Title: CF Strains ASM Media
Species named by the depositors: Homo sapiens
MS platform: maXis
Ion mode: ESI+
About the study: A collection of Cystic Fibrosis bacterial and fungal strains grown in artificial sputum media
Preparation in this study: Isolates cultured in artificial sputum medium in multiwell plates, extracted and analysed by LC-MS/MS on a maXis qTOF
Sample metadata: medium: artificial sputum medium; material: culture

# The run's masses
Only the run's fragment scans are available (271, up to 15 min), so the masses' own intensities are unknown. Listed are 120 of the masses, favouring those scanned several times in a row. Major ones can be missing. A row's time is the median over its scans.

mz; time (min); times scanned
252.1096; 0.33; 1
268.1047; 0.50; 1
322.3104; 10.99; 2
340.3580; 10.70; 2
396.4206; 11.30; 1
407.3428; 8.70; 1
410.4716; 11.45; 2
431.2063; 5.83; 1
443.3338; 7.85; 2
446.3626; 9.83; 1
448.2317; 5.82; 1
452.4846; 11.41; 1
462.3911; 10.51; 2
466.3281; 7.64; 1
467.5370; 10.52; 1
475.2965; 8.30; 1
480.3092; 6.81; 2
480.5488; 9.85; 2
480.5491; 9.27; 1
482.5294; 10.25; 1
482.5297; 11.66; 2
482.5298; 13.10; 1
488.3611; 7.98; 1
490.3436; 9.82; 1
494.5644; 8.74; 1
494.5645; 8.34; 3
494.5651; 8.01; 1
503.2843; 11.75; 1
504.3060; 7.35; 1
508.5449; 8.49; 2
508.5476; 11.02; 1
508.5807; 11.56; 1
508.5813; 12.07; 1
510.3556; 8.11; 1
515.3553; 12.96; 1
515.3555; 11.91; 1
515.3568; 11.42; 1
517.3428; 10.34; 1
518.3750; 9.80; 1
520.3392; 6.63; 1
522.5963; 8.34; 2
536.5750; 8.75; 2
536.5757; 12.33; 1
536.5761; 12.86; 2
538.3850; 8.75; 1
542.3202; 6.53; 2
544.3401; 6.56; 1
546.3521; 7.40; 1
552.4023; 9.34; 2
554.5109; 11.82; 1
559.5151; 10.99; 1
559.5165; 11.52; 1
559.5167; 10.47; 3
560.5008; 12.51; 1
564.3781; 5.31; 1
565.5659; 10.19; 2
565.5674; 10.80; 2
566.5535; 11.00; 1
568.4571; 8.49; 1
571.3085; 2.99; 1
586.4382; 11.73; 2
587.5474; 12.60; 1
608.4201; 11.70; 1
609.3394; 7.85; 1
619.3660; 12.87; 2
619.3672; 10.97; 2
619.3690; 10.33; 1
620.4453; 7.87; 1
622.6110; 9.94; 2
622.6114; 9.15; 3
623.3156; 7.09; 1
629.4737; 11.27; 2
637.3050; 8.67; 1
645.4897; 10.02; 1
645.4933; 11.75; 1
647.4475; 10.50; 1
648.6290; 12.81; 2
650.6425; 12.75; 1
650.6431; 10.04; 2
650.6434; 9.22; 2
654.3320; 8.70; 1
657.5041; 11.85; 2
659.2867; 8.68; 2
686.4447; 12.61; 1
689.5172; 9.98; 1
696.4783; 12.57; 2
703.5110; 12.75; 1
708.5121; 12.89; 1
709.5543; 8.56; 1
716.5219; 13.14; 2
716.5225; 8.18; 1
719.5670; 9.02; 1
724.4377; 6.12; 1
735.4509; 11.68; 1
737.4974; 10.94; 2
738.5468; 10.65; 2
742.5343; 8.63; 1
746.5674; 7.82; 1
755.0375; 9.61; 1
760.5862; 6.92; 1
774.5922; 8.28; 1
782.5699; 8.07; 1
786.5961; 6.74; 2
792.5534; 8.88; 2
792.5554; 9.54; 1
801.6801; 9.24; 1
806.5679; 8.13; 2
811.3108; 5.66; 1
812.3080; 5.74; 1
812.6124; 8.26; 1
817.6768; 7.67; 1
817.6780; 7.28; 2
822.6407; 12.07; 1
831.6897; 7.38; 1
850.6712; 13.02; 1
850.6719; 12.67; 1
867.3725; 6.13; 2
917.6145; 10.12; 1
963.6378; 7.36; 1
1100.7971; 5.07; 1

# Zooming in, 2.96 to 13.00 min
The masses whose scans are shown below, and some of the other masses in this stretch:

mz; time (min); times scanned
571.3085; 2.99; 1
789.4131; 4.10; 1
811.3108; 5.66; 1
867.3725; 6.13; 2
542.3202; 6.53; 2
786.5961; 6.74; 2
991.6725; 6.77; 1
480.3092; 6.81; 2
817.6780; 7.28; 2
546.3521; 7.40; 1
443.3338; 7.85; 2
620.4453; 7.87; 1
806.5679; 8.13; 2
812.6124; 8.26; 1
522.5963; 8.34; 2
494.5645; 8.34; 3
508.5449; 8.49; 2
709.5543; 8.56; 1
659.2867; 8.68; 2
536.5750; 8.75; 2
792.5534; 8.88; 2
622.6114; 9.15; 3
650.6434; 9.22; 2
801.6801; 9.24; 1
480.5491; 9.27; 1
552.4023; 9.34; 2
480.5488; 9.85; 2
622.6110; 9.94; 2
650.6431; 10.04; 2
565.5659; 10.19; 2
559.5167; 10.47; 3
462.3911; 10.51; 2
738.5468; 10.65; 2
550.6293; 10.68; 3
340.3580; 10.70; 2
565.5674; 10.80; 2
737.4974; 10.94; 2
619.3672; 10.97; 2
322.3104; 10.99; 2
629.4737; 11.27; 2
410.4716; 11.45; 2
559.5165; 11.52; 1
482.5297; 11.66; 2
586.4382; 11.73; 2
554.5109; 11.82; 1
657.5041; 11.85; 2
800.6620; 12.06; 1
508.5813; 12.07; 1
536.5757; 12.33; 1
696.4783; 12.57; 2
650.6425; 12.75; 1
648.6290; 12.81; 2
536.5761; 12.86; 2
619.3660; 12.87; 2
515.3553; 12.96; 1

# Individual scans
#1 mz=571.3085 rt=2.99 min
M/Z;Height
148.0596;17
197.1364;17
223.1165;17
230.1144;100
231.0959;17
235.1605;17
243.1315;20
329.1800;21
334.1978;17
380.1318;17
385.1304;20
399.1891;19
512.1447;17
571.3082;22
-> No annotation.

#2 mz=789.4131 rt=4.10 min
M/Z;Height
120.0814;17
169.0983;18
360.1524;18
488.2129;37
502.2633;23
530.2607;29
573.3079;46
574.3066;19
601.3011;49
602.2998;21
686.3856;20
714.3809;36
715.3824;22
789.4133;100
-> Precursor loses C2H5NO2 to 714.3809. By mass alone: 120.0814 C8H10N+. Commonly read as 120.0814 (phenylalanine immonium), though other structures fit.

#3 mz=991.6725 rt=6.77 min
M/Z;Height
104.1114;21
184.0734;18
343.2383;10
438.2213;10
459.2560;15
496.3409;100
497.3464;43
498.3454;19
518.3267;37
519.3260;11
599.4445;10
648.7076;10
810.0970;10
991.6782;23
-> Tentative composition C48H101N2O14P2+. This ion alone may not settle the call.
Peak formulas, by exact mass: 184.0734 C5H15NO4P+; 991.6782 C48H101N2O14P2+ precursor

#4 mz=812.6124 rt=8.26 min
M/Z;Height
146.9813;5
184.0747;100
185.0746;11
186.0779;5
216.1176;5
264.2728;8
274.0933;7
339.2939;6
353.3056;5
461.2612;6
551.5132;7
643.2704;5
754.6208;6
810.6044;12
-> Probably PC 38:3, C46H86NO8P, as [M+H]+.
Peak formulas, by exact mass: 353.3056 C22H41O3+

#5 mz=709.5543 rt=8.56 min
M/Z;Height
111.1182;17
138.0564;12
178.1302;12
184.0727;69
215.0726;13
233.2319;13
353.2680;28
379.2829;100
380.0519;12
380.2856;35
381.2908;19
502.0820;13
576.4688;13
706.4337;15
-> By mass alone: 111.1182 C8H15+.

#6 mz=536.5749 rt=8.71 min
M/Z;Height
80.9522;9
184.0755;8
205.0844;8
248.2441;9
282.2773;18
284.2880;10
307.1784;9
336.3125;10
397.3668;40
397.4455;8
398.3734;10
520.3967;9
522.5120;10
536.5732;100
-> No confident match or formula.

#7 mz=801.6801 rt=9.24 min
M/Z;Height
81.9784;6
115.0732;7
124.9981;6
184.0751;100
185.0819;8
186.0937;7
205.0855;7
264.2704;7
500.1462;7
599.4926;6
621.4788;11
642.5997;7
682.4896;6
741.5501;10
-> Tentative composition C46H94N2O6P+.
Peak formulas, by exact mass: 124.9981 C4HN2O3+; 184.0751 C12H10NO+; 205.0855 C12H13O3+; 264.2704 C18H34N+; 599.4926 C34H68N2O4P+

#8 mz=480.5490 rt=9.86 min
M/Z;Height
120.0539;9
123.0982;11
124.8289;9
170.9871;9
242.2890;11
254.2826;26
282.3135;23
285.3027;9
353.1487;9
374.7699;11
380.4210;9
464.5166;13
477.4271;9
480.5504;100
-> Tentative composition C33H70N+. This scan alone may not settle the call.

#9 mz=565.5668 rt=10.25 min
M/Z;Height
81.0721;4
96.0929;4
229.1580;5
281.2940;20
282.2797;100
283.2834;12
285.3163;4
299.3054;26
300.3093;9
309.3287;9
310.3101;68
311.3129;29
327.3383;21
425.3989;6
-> Likely N-[2-(hexadecanoylamino)ethyl]octadecanamide, CCCCCCCCCCCCCCCCCC(=O)NCCNC(=O)CCCCCCCCCCCCCCC or a close isomer (C36H72N2O2, [M+H]+).
Peak formulas, by exact mass: 281.2940 C18H37N2+; 282.2797 C18H36NO+; 285.3163 C19H41O+; 299.3054 C18H39N2O+; 309.3287 C20H41N2+; 310.3101 C20H40NO+; 327.3383 C20H43N2O+

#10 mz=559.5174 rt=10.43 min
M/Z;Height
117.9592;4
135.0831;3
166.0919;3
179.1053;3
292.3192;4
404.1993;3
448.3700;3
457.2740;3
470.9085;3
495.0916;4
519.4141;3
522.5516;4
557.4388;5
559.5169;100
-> Tentative composition C34H68N2NaO2+. This ion alone may not settle the call.

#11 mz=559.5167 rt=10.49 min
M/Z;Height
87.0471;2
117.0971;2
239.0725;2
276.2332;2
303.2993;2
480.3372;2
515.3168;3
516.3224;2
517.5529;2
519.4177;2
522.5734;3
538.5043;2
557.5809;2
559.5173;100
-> Tentative composition C34H68N2NaO2+. This ion alone may not settle the call.

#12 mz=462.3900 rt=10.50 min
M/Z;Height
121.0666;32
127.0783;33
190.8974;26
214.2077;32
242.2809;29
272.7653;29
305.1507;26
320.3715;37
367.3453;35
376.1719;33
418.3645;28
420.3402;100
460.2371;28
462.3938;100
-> Tentative composition C27H53NNaO3+. This ion alone may not settle the call. Much of the strong signal is not assigned to this ion.

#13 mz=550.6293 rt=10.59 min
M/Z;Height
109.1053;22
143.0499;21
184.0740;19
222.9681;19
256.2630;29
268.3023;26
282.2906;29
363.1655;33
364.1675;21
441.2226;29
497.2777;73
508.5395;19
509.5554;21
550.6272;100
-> Tentative composition C38H80N+. Much of the strong signal is not assigned to this ion.

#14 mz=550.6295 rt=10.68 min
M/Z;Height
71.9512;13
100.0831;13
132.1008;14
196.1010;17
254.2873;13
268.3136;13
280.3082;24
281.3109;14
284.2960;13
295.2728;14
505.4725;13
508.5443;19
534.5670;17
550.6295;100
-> Tentative composition C38H80N+. Much of the strong signal is not assigned to this ion.

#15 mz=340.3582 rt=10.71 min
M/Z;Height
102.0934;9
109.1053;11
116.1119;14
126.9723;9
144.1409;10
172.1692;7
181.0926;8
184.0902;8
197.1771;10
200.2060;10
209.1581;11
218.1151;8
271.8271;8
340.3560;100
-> Tentative composition C22H46NO+. This scan alone may not settle the call.

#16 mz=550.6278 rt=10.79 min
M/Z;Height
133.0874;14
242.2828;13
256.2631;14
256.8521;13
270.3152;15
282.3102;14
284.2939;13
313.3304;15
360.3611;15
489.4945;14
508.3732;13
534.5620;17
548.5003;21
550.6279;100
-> Tentative composition C38H80N+. Much of the strong signal is not assigned to this ion.

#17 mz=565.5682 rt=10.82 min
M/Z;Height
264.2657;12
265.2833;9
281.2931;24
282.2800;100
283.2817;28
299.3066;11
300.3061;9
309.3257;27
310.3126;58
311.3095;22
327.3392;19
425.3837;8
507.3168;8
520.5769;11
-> Tentative composition C36H73N2O2+.
Peak formulas, by exact mass: 281.2931 C18H37N2+; 282.2800 C18H36NO+; 299.3066 C18H39N2O+; 309.3257 C20H41N2+; 310.3126 C20H40NO+; 327.3392 C20H43N2O+
Possible structures for C36H72N2O2 [M+H]+ (probability): N-[2-(hexadecanoylamino)ethyl]octadecanamide, CCCCCCCCCCCCCCCCCC(=O)NCCNC(=O)CCCCCCCCCCCCCCC: 20%; N-[4-(hexadecanoylamino)butyl]hexadecanamide, CCCCCCCCCCCCCCCC(=O)NCCCCNC(=O)CCCCCCCCCCCCCCC: 7%; not listed: 73%

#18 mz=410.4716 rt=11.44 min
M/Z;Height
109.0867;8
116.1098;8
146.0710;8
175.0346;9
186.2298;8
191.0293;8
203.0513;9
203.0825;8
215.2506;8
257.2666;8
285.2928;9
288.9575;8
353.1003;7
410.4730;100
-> Tentative composition C28H60N+. This scan alone may not settle the call.

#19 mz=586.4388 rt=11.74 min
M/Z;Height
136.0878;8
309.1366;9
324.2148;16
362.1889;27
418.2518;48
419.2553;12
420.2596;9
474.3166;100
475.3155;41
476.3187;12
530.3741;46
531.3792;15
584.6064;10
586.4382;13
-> Likely formula C36H60NO3P ([M+H]+, ion C36H61NO3P+). Likely class: Benzene and substituted derivatives. This scan alone may not settle the call.
Peak formulas, by exact mass: 362.1889 C20H29NO3P+; 418.2518 C24H37NO3P+ (loss of C12H24); 474.3166 C28H45NO3P+ (loss of C8H16); 530.3741 C32H53NO3P+ (loss of C4H8); 586.4382 C36H61NO3P+ precursor
Possible structures for C36H60NO3P [M+H]+ (probability): CCCCN(CCCC)P(=O)(Oc1ccc(C(C)(C)C)cc1C(C)(C)C)Oc1ccc(C(C)(C)C)cc1C(C)(C)C (in silico): 9%; CC(C)(C)c1cc(C(C)(C)C)c(OP(N)(=O)Oc2c(C(C)(C)C)cc(C(C)(C)C)cc2C(C)(C)C)c(C(C)(C)C)c1 (in silico): 3%; not listed: 88%

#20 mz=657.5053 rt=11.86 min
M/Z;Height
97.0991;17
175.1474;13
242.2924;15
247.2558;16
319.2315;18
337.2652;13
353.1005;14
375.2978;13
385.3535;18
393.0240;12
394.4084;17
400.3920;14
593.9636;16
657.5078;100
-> Tentative composition C39H70NaO6+. This spectrum alone may not be enough to confirm it. Much of the strong signal is not assigned to this ion.

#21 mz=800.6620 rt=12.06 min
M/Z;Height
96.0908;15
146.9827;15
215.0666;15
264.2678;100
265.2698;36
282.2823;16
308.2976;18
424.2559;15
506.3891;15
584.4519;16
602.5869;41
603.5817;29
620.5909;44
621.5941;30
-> Probably HexCer 40:1;O3, C46H89NO9, as [M+H]+.
Peak formulas, by exact mass: 264.2678 C18H34N+; 424.2559 C19H38NO9+; 584.4519 C33H62NO7+; 602.5869 C40H76NO2+ (loss of C6H14O7); 603.5817 C44H75+; 621.5941 C44H77O+

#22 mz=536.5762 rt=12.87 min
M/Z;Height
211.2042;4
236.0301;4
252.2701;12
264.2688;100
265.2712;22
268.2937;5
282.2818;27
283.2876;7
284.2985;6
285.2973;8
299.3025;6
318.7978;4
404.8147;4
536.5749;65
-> Likely formula C36H73NO ([M+H]+, ion C36H74NO+). This scan alone may not settle the call.
Peak formulas, by exact mass: 211.2042 C14H27O+; 252.2701 C17H34N+; 264.2688 C18H34N+; 536.5749 C36H74NO+ precursor
Possible structures for C36H73NO [M+H]+ (probability): N-octadecyloctadecanamide, CCCCCCCCCCCCCCCCCCNC(=O)CCCCCCCCCCCCCCCCC: 36%; 16-methyl-N-(16-methylheptadecyl)heptadecanamide, CC(C)CCCCCCCCCCCCCCCNC(=O)CCCCCCCCCCCCCCC(C)C: 7%; not listed: 57%

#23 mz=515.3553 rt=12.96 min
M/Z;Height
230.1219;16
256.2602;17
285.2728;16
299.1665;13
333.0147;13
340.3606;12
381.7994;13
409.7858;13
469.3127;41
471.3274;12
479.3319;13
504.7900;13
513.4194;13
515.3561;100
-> Precursor loses 2 H2O to 479.3319, C2H6O to 469.3127.

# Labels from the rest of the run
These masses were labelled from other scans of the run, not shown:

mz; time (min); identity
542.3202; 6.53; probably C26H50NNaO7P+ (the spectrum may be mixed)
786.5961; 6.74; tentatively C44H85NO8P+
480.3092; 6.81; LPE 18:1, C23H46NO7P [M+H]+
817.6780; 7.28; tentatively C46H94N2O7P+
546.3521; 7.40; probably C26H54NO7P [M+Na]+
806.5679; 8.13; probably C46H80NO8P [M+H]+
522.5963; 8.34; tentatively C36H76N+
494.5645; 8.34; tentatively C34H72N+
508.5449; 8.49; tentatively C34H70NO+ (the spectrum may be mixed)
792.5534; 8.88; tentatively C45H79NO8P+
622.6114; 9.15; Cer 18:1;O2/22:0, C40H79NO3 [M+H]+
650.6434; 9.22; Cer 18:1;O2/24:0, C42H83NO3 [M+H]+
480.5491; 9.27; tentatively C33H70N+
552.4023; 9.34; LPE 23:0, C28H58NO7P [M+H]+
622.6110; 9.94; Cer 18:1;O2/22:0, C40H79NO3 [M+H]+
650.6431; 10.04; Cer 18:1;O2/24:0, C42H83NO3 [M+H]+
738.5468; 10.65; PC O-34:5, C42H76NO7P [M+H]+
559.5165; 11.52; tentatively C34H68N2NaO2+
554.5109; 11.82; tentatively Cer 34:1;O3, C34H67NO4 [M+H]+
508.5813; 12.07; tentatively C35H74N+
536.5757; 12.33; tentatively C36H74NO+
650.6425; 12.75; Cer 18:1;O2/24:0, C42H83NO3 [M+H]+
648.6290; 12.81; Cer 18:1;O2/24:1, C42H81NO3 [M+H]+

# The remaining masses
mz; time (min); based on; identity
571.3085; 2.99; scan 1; unknown
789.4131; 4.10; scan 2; unknown
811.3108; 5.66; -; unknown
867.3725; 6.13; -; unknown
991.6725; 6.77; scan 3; tentatively C48H101N2O14P2+
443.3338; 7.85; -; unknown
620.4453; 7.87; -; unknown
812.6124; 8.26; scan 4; likely PC 38:3, C46H86NO8P [M+H]+
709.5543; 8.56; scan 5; unknown
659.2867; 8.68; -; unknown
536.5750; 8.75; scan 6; unknown
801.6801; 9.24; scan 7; tentatively C46H94N2O6P+
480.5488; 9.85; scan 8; tentatively C33H70N+
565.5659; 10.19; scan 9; likely N-[2-(hexadecanoylamino)ethyl]octadecanamide or an isomer, C36H72N2O2 [M+H]+, usually a lab contaminant
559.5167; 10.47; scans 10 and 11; tentatively C34H68N2NaO2+
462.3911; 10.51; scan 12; tentatively C27H53NNaO3+ (the spectrum may be mixed)
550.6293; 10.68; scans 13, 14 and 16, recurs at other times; tentatively C38H80N+ (the spectrum may be mixed) (perhaps background, or a peak's tail)
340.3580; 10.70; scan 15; tentatively C22H46NO+
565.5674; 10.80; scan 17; tentatively C36H73N2O2+
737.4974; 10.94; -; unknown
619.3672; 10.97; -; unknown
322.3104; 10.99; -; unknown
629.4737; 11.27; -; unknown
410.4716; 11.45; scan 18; tentatively C28H60N+
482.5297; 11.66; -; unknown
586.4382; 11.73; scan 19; probably C36H60NO3P [M+H]+
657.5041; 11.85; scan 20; tentatively C39H70NaO6+ (the spectrum may be mixed)
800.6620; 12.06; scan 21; likely HexCer 40:1;O3, C46H89NO9 [M+H]+
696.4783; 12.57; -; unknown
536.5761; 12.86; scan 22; probably C36H73NO [M+H]+
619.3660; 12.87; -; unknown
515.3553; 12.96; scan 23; unknown